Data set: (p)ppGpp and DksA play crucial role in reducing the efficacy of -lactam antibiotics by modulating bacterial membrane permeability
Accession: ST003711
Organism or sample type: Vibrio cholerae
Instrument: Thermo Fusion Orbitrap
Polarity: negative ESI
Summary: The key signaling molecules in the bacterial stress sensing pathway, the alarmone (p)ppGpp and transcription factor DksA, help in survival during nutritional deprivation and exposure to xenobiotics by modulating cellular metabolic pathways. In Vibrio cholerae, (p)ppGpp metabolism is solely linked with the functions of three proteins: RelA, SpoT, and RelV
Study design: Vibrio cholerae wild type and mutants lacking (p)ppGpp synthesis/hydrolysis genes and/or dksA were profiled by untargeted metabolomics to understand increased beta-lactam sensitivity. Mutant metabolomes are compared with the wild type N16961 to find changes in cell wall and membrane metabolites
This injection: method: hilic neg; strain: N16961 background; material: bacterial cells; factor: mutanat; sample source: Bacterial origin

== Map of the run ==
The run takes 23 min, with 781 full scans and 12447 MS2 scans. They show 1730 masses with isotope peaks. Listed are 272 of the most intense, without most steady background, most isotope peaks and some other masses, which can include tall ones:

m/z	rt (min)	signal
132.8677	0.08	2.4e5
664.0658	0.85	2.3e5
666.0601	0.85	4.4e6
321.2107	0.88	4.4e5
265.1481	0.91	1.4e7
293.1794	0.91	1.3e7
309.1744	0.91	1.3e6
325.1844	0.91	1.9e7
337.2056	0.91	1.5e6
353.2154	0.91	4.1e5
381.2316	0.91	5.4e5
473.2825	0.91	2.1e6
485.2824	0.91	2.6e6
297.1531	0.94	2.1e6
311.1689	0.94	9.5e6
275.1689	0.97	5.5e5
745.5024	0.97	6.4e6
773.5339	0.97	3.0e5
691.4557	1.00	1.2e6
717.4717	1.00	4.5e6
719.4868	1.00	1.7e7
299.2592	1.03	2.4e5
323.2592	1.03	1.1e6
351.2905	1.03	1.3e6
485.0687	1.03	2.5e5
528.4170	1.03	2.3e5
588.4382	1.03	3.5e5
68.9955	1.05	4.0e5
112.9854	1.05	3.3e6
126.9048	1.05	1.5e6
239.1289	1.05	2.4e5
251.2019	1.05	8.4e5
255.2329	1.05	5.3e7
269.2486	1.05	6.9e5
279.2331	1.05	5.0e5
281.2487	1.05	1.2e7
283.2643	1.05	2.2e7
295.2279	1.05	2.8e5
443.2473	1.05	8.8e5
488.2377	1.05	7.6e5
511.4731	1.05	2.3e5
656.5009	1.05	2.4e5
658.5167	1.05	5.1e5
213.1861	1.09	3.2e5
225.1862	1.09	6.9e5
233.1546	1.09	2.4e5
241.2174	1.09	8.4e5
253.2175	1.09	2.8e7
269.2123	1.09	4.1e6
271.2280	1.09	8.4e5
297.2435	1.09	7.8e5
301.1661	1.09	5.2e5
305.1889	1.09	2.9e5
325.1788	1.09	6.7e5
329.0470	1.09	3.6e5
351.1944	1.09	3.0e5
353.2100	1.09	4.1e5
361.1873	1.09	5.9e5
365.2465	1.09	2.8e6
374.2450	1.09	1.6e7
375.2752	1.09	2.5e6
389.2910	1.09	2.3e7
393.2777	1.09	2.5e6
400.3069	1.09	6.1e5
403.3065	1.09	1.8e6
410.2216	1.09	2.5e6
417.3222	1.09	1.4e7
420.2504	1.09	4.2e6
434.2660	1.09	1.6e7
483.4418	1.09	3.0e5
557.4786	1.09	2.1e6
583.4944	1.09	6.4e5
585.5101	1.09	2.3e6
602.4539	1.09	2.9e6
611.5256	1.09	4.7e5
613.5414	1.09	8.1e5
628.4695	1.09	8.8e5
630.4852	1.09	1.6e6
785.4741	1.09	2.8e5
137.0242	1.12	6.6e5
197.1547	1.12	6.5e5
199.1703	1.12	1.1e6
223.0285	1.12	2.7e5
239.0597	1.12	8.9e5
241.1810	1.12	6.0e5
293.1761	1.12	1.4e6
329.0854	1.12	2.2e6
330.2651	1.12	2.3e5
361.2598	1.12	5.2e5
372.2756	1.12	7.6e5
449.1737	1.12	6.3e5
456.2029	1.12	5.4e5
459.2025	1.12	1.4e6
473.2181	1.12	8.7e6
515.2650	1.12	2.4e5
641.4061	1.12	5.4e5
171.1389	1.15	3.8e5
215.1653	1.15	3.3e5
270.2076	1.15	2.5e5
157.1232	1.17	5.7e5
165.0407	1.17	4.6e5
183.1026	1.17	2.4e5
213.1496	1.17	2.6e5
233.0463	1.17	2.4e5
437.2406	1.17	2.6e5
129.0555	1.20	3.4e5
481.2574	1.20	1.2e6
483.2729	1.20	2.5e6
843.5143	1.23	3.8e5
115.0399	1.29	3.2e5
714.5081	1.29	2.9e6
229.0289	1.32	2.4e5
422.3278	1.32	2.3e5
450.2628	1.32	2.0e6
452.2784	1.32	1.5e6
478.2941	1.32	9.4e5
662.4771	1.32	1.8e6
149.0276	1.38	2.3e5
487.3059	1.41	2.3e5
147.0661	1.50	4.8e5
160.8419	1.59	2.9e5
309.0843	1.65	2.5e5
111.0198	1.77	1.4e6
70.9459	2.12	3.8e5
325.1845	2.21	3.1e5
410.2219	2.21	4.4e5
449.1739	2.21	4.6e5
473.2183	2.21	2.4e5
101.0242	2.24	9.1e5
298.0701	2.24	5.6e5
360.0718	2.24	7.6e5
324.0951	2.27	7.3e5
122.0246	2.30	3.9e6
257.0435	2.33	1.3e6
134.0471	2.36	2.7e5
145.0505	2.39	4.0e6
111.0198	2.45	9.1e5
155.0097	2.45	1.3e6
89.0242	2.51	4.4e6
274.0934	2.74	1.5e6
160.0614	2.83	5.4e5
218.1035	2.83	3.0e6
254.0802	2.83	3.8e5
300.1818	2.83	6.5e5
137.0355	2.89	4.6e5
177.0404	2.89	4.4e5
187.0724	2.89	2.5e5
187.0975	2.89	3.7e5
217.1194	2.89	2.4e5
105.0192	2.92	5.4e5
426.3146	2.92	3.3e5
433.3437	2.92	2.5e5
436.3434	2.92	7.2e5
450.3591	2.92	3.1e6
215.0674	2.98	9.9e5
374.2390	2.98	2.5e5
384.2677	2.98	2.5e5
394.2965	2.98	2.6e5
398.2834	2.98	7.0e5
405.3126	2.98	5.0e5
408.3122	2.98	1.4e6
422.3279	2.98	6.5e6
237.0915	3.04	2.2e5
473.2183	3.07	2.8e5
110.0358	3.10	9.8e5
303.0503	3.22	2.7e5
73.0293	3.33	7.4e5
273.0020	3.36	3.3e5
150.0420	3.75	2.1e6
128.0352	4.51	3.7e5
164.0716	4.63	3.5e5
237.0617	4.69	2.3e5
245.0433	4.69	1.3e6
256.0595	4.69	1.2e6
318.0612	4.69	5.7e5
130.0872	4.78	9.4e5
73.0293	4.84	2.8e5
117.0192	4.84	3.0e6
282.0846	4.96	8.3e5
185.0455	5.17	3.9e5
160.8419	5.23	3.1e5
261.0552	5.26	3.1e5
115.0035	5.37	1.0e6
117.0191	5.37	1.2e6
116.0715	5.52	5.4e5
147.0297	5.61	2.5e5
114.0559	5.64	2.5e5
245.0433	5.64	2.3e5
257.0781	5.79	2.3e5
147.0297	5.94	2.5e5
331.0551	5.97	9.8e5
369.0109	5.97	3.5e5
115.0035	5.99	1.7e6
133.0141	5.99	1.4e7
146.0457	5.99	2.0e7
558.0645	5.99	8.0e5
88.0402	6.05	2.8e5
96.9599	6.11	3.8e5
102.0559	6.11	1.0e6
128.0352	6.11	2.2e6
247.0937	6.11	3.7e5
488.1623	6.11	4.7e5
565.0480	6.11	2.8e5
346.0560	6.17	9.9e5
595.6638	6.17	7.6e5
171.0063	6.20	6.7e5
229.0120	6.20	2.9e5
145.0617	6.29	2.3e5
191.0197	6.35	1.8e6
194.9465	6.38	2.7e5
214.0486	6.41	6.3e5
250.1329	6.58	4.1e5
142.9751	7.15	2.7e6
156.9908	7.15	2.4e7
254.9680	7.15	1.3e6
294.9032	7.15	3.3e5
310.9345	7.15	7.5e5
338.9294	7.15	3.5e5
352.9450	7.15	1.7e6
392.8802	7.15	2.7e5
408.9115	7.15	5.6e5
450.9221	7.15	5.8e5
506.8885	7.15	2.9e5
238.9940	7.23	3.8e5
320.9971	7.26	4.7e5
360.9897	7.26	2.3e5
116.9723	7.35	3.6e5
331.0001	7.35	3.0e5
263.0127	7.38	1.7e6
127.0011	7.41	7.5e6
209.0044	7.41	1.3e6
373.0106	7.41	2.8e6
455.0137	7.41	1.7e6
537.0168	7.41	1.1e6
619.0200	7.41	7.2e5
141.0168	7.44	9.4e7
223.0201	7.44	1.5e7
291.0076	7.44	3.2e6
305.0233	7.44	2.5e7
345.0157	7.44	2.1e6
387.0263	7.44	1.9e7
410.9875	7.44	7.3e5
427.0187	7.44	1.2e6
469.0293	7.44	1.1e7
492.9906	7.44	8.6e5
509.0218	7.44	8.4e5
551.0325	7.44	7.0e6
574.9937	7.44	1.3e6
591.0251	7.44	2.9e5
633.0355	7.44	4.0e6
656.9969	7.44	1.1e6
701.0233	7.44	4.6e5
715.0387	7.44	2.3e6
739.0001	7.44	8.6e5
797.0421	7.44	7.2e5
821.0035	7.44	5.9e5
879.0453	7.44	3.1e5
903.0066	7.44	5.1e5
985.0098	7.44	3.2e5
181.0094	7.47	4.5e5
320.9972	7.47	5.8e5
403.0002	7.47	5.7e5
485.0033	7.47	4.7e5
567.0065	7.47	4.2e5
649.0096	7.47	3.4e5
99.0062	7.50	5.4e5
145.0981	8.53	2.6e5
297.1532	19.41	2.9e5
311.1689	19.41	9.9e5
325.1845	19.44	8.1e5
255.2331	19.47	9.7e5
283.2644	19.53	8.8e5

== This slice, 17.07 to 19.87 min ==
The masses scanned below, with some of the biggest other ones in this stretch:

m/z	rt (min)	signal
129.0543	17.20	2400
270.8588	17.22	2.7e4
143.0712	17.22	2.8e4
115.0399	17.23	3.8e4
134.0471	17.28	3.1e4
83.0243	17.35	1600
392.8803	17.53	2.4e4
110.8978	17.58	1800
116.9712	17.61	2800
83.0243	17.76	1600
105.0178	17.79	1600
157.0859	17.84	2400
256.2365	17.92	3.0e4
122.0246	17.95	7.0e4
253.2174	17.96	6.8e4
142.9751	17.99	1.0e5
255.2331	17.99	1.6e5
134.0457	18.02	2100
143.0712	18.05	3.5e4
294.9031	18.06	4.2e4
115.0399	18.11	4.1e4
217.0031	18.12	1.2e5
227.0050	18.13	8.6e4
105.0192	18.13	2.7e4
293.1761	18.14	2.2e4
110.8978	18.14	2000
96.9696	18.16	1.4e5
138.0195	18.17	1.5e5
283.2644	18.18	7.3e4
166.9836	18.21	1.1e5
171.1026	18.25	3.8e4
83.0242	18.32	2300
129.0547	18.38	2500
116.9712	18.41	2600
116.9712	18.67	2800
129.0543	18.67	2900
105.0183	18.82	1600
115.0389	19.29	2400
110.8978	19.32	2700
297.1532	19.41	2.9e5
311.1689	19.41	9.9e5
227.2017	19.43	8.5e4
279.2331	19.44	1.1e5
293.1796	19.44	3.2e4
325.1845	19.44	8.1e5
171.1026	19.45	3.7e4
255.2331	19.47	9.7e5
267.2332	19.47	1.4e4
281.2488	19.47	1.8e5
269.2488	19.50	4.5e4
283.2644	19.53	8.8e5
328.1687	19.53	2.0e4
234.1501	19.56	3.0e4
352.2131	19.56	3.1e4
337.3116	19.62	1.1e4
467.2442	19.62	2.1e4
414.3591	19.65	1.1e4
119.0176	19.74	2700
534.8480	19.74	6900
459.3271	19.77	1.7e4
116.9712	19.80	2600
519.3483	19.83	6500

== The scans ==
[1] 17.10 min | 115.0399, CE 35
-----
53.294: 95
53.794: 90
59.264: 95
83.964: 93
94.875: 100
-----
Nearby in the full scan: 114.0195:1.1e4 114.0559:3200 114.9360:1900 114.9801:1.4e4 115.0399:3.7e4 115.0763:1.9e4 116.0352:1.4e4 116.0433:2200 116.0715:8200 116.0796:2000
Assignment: Ion formula C5H7O3-; adduct and structure open. A better scan would help confirm this. Some main peaks are unassigned, so the spectrum may be mixed. The spectrum may be mixed.

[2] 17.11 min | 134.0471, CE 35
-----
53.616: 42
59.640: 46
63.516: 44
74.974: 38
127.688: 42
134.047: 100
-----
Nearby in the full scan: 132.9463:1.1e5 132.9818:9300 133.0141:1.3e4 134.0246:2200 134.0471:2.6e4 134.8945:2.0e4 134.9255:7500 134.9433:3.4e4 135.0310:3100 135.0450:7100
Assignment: Ion formula C5H4N5-; adduct and structure open. A better scan would help confirm this. Some main peaks are unassigned, so the spectrum may be mixed.

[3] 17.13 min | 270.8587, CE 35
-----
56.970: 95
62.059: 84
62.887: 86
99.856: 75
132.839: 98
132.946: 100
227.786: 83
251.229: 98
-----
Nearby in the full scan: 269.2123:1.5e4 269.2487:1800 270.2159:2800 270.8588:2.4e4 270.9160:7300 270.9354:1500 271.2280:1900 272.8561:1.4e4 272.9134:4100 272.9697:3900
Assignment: Likely inorganic or metal-containing ion.

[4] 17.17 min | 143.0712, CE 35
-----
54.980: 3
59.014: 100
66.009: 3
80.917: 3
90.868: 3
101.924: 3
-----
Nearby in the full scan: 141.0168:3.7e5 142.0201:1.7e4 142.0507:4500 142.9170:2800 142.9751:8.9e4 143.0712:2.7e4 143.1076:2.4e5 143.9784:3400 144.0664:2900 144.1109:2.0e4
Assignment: C7H11O3-; most likely C7H12O3 as [M-H]-. No structure assigned. The spectrum may be mixed.
Peaks:
  m/z 59.014 C2H3O2- (loss of C5H8O)

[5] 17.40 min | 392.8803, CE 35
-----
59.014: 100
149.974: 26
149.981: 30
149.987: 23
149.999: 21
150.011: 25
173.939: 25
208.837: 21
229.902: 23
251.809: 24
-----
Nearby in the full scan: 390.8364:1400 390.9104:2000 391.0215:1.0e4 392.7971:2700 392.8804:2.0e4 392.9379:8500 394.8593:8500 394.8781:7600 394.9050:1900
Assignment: Likely inorganic or metal-containing ion.

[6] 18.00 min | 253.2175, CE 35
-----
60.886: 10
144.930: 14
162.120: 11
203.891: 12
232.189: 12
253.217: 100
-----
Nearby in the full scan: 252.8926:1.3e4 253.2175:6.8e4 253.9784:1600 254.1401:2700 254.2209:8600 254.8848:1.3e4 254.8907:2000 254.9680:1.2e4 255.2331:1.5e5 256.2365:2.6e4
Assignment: Tentative composition C16H29O2-.

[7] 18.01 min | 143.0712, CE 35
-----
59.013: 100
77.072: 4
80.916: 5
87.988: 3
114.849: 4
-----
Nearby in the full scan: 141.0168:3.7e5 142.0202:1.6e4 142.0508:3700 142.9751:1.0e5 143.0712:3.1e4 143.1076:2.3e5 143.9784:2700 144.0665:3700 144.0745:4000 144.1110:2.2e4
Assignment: C7H11O3-; most likely C7H12O3 as [M-H]-. No structure assigned. The spectrum may be mixed.
Peaks:
  m/z 59.013 C2H3O2- (loss of C5H8O)

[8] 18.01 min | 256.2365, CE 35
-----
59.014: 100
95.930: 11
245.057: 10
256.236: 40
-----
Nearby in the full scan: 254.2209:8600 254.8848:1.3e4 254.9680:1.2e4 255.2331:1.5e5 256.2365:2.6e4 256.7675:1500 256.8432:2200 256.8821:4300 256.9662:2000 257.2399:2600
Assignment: Ion formula C16H31O2-; adduct and structure open. The selected precursor is its M+1 isotope peak.

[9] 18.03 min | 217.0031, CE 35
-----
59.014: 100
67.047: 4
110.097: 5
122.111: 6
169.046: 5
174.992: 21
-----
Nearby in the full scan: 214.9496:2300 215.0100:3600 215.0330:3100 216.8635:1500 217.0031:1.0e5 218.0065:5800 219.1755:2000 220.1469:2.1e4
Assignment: Mass differences fit C2H2O to 174.992. Ranked ion formulas (unconfirmed): C4H11O6P2- 0.14. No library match.

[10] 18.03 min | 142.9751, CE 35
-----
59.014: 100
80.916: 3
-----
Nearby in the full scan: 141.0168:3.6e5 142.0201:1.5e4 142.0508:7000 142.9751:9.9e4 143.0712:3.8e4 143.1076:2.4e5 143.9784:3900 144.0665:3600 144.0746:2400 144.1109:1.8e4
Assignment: Tentative composition C2H4ClO5-. This ion alone may not settle the call. The spectrum may be mixed.

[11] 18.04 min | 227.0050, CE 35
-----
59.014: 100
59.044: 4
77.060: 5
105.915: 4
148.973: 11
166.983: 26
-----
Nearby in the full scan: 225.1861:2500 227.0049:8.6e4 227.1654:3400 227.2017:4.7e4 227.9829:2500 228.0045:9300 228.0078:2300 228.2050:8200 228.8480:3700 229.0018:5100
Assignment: Mass differences fit C2H4O2 to 166.983. Ranked ion formulas (unconfirmed): C6H11O5S2- 0.11. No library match.

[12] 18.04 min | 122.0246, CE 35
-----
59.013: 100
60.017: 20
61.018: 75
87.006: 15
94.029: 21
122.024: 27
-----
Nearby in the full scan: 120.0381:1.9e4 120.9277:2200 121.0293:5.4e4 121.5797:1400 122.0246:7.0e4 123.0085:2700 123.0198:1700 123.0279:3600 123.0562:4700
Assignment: C6H4NO2-; most likely C6H5NO2 as [M-H]-. No structure assigned.

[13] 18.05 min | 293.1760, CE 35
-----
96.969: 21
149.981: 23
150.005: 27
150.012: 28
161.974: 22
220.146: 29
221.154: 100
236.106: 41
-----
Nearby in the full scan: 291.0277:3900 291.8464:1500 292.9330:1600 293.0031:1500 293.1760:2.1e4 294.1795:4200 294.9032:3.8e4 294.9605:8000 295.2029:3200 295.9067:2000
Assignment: Ion formula C17H25O4-; adduct and structure open. A better scan would help confirm this.

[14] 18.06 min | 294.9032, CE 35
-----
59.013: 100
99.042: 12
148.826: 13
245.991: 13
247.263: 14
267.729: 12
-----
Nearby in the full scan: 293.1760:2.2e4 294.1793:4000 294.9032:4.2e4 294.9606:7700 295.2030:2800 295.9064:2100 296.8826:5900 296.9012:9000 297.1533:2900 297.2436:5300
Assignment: Likely salt cluster ion: C4H6O8ClK2-. A better scan would help confirm this.

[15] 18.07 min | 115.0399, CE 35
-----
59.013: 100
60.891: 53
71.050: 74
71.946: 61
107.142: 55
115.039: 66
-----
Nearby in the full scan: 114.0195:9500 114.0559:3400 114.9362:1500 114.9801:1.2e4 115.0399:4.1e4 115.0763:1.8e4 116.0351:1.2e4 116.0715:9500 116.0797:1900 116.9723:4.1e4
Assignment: C5H7O3-; most likely C5H8O3 as [M-H]-. No structure assigned. A better scan would help confirm this.
Possible structures for C5H8O3 [M-H]- (probability):
  3-hydroxypent-2-enoic acid, CCC(O)=CC(=O)O (0.13)
  5-oxopentanoate, O=CCCCC(=O)O (0.07)
  other (0.80)
Peaks:
  m/z 59.013 C2H3O2- (loss of C3H4O)
  m/z 71.050 C4H7O- (loss of CO2)
  m/z 115.039 C5H7O3- (precursor)

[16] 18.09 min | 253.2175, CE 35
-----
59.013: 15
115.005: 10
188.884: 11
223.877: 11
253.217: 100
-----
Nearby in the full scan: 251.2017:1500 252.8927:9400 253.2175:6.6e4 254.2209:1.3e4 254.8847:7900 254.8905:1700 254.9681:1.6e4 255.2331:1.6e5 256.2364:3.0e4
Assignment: Tentative composition C16H29O2-. A better scan would help confirm this.

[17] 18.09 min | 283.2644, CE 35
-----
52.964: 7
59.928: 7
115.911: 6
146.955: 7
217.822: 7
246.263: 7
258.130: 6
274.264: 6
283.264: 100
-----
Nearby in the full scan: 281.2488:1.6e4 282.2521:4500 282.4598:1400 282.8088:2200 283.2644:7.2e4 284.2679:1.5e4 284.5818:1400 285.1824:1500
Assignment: Tentative composition C18H35O2-.

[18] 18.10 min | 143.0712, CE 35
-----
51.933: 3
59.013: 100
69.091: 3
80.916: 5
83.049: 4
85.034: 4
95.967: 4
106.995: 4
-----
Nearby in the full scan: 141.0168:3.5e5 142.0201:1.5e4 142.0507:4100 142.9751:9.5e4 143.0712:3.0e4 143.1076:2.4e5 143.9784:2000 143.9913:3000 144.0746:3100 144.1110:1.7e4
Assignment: C7H11O3-; most likely C7H12O3 as [M-H]-. No structure assigned. A better scan would help confirm this. The spectrum may be mixed.
Peaks:
  m/z 59.013 C2H3O2- (loss of C5H8O)

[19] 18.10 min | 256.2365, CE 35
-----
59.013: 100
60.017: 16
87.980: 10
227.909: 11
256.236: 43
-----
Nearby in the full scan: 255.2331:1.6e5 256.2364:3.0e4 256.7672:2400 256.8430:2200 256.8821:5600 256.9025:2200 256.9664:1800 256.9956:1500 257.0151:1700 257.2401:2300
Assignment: Ion formula C16H31O2-; adduct and structure open. The selected precursor is its M+1 isotope peak.

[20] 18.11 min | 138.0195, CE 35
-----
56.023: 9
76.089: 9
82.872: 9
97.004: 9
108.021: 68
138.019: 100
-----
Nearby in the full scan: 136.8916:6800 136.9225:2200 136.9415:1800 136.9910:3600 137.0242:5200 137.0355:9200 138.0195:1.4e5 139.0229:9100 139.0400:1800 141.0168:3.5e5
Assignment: C6H4NO3-; most likely C6H5NO3 as [M-H]-. No structure assigned.

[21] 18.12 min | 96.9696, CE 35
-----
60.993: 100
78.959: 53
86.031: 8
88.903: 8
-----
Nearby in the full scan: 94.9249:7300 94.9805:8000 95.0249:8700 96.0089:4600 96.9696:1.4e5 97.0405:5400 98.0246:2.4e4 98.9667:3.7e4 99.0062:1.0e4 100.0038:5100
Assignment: CH2ClO3-; most likely CH3ClO3 as [M-H]-. No structure assigned. A better scan would help confirm this.
Possible structures (probability):
  chloromethanetriol, OC(O)(O)Cl as [M-H]- (0.23)
  Carbonic acid, O=C(O)O as [M+Cl]- (0.09)
  other (0.68)
Peaks:
  m/z 60.993 CHO3- (loss of HCl)
  m/z 78.959 CClO2- (loss of H2O)

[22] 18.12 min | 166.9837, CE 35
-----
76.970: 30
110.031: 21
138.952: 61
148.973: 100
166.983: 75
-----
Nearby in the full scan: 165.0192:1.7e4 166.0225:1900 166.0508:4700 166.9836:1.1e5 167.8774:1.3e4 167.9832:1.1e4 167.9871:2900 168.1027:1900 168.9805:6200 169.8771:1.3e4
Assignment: Likely inorganic or metal-containing ion.

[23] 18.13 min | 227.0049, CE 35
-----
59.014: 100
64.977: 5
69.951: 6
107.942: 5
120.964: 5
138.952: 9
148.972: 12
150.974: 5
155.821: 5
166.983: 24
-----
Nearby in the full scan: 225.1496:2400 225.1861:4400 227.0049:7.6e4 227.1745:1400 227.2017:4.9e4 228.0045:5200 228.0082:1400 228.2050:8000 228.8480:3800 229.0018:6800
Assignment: Mass differences fit C2H4O2 to 166.983. Ranked ion formulas (unconfirmed): C6H11O5S2- 0.15. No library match.

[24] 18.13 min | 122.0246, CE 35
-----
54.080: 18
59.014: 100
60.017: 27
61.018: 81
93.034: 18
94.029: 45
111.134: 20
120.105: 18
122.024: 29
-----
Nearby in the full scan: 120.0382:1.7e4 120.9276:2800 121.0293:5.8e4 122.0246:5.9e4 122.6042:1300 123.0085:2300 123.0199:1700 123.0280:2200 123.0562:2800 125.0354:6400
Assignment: C6H4NO2-; most likely C6H5NO2 as [M-H]-. No structure assigned.

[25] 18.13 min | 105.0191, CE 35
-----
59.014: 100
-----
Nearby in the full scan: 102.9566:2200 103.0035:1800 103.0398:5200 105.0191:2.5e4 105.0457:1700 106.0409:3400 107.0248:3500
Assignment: Tentative composition C3H5O4-.
Peaks:
  m/z 59.014 C2H3O2- (loss of CH2O2)

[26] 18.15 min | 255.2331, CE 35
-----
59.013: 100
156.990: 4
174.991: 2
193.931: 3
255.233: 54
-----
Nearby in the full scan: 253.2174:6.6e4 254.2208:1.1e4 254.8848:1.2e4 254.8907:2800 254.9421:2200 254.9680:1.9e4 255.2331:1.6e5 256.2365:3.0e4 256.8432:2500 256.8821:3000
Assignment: C16H31O2-; most likely C16H32O2 as [M-H]-. No structure assigned.
Possible structures for C16H32O2 [M-H]- (probability):
  Tetradecyl acetate, CCCCCCCCCCCCCCOC(C)=O (0.25)
  tetradecan-2-yl acetate, CCCCCCCCCCCCC(C)OC(C)=O (0.04)
  other (0.71)
Peaks:
  m/z 59.013 C2H3O2-
  m/z 255.233 C16H31O2- (precursor)

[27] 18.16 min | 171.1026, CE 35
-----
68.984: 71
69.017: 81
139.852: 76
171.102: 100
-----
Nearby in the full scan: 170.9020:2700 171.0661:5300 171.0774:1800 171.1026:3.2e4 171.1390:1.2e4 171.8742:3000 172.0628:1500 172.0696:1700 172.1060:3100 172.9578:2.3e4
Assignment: Tentative composition C9H15O3-. Some main peaks are unassigned, so the spectrum may be mixed.

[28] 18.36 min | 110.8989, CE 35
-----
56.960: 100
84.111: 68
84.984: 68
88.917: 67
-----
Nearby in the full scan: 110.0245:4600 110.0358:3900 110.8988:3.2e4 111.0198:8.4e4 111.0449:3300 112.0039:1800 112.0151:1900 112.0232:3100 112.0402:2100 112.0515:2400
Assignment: Likely inorganic or metal-containing ion. The spectrum may be mixed.

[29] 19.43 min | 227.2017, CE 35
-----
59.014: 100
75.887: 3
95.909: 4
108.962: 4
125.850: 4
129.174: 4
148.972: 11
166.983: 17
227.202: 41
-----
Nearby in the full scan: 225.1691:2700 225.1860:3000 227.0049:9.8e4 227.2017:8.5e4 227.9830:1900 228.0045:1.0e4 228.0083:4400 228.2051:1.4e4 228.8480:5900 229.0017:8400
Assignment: C14H27O2-; most likely C14H28O2 as [M-H]-. No structure assigned. Class: Fatty Acyls.
Possible structures for C14H28O2 [M-H]- (probability):
  Dodecyl acetate, CCCCCCCCCCCCOC(C)=O (0.11)
  Myristic acid, CCCCCCCCCCCCCC(=O)O (0.10)
  other (0.79)
Peaks:
  m/z 59.014 C2H3O2-
  m/z 227.202 C14H27O2- (precursor)

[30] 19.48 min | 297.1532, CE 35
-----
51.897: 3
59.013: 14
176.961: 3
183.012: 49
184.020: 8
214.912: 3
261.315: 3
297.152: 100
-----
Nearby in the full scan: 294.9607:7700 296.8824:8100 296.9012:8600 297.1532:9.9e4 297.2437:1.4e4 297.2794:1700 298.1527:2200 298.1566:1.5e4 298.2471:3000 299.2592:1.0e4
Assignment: C16H25O3S-; most likely C16H26O3S as [M-H]-. No structure assigned. Class: Benzene and substituted derivatives.
Possible structures for C16H26O3S [M-H]- (probability):
  4-decan-2-ylbenzenesulfonic acid, CCCCCCCCC(C)c1ccc(S(=O)(=O)O)cc1 (0.09)
  4-decan-3-ylbenzenesulfonic acid, CCCCCCCC(CC)c1ccc(S(=O)(=O)O)cc1 (0.06)
  other (0.85)
Peaks:
  m/z 59.013 C2H3O2-
  m/z 183.012 C8H7O3S-
  m/z 184.020 C8H8O3S-•
  m/z 297.152 C16H25O3S- (precursor)

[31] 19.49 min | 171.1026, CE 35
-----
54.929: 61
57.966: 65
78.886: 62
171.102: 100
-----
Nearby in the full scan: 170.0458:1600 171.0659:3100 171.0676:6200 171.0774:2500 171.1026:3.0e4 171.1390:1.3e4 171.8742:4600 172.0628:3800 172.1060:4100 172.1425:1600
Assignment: Tentative composition C9H15O3-. A better scan would help confirm this.

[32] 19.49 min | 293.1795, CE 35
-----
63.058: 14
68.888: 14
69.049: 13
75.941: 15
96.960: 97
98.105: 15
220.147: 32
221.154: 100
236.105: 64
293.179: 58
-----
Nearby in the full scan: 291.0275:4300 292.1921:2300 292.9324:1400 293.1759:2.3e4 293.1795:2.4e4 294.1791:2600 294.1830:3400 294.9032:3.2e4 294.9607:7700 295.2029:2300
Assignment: Likely Myristyl sulfate, CCCCCCCCCCCCCCOS(=O)(=O)O or a close isomer (C14H30O4S, [M-H]-). Class: Organic sulfuric acids and derivatives. The spectrum may be mixed.
Peaks:
  m/z 96.960 HO4S-
  m/z 221.154 C14H21O2-
  m/z 293.179 C14H29O4S- (precursor)

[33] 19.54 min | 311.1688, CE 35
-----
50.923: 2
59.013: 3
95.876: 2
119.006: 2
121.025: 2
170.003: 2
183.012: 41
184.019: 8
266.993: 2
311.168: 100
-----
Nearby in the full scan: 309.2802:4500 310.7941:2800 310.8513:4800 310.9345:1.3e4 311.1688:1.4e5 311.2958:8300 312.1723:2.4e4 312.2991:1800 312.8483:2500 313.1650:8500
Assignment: C17H27O3S-; most likely C17H28O3S as [M-H]-. No structure assigned. Class: Benzene and substituted derivatives.
Possible structures for C17H28O3S [M-H]- (probability):
  4-undecan-3-ylbenzenesulfonic acid, CCCCCCCCC(CC)c1ccc(S(=O)(=O)O)cc1 (0.13)
  4-undecan-6-ylbenzenesulfonic acid, CCCCCC(CCCCC)c1ccc(S(=O)(=O)O)cc1 (0.11)
  C11-LAS, CCCCCCC(CCCC)c1ccc(S(=O)(=O)O)cc1 (0.07)
  4-undecan-2-ylbenzenesulfonic acid, CCCCCCCCCC(C)c1ccc(S(=O)(=O)O)cc1 (0.07)
  other (0.62)
Peaks:
  m/z 59.013 C2H3O2-
  m/z 183.012 C8H7O3S-
  m/z 184.019 C8H8O3S-•
  m/z 311.168 C17H27O3S- (precursor)

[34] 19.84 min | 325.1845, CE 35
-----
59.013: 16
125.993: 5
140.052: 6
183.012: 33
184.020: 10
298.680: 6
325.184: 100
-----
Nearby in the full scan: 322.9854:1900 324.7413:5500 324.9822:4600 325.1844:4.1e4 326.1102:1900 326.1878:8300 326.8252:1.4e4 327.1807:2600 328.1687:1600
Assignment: C18H29O3S-; most likely C18H30O3S as [M-H]-. No structure assigned. Class: Benzene and substituted derivatives.
Possible structures for C18H30O3S [M-H]- (probability):
  4-dodecan-3-ylbenzenesulfonic acid, CCCCCCCCCC(CC)c1ccc(S(=O)(=O)O)cc1 (0.17)
  4-dodecan-2-ylbenzenesulfonic acid, CCCCCCCCCCC(C)c1ccc(S(=O)(=O)O)cc1 (0.11)
  Dodecylbenzenesulfonic acid, CCCCCCCCCCCCc1ccc(S(=O)(=O)O)cc1 (0.11)
  4-dodecan-4-ylbenzenesulfonic acid, CCCCCCCCC(CCC)c1ccc(S(=O)(=O)O)cc1 (0.04)
  4-dodecan-5-ylbenzenesulfonic acid, CCCCCCCC(CCCC)c1ccc(S(=O)(=O)O)cc1 (0.03)
  other (0.54)
Peaks:
  m/z 59.013 C2H3O2-
  m/z 183.012 C8H7O3S-
  m/z 184.020 C8H8O3S-•
  m/z 325.184 C18H29O3S- (precursor)

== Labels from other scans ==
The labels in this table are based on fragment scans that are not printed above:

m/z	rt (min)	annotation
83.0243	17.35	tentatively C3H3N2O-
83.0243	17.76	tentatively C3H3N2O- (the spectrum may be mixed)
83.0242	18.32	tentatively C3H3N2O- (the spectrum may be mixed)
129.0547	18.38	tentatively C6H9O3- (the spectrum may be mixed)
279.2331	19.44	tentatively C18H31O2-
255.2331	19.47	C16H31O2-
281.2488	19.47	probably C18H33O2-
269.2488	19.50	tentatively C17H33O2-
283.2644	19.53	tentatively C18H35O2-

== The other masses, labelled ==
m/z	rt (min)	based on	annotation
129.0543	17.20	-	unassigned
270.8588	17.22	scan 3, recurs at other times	probably an inorganic or metal-containing ion (perhaps background, or a peak's tail)
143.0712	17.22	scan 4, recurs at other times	probably C7H12O3 [M-H]- (the spectrum may be mixed) (perhaps background, or a peak's tail)
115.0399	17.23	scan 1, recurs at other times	probably C5H7O3- (the spectrum may be mixed) (perhaps background, or a peak's tail)
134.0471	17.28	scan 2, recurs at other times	probably C5H4N5- (the spectrum may be mixed) (perhaps background, or a peak's tail)
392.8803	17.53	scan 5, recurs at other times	probably an inorganic or metal-containing ion (perhaps background, or a peak's tail)
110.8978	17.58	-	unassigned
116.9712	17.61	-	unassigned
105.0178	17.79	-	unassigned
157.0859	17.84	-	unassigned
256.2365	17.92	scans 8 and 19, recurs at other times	perhaps an isotope peak of C16H31O2- (perhaps background, or a peak's tail)
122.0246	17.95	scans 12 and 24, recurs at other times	probably C6H5NO2 [M-H]- (perhaps background, or a peak's tail)
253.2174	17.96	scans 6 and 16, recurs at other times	tentatively C16H29O2- (perhaps background, or a peak's tail)
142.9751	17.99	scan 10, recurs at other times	tentatively C2H4ClO5- (the spectrum may be mixed) (perhaps background, or a peak's tail)
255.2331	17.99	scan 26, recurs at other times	probably C16H32O2 [M-H]- (perhaps background, or a peak's tail)
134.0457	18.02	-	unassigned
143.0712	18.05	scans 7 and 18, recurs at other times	probably C7H12O3 [M-H]- (the spectrum may be mixed) (perhaps background, or a peak's tail)
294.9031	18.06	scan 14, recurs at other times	probably a salt cluster ion (perhaps background, or a peak's tail)
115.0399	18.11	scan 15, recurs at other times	probably C5H8O3 [M-H]- (perhaps background, or a peak's tail)
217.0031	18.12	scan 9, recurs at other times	unassigned (perhaps background, or a peak's tail)
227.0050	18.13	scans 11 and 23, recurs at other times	unassigned (perhaps background, or a peak's tail)
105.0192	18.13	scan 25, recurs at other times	tentatively C3H5O4- (perhaps background, or a peak's tail)
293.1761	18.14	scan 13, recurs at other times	probably C17H25O4- (perhaps background, or a peak's tail)
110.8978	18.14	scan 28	probably an inorganic or metal-containing ion
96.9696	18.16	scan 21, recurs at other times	probably CH3ClO3 [M-H]- (perhaps background, or a peak's tail)
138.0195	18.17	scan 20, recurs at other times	probably C6H5NO3 [M-H]- (perhaps background, or a peak's tail)
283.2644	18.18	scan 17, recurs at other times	tentatively C18H35O2- (perhaps background, or a peak's tail)
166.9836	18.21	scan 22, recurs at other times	probably an inorganic or metal-containing ion (perhaps background, or a peak's tail)
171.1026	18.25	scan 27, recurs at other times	tentatively C9H15O3- (the spectrum may be mixed) (perhaps background, or a peak's tail)
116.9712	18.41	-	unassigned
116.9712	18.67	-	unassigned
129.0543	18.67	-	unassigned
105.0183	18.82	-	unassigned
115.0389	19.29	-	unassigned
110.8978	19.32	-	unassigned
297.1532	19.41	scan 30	probably C16H26O3S [M-H]-
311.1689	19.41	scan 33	probably C17H28O3S [M-H]-
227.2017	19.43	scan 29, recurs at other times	probably C14H28O2 [M-H]- (perhaps background, or a peak's tail)
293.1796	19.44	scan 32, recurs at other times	likely Myristyl sulfate or an isomer, C14H30O4S [M-H]- (the spectrum may be mixed), usually a lab contaminant (perhaps background, or a peak's tail)
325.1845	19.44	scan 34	probably C18H30O3S [M-H]-
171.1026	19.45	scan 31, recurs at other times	tentatively C9H15O3- (perhaps background, or a peak's tail)
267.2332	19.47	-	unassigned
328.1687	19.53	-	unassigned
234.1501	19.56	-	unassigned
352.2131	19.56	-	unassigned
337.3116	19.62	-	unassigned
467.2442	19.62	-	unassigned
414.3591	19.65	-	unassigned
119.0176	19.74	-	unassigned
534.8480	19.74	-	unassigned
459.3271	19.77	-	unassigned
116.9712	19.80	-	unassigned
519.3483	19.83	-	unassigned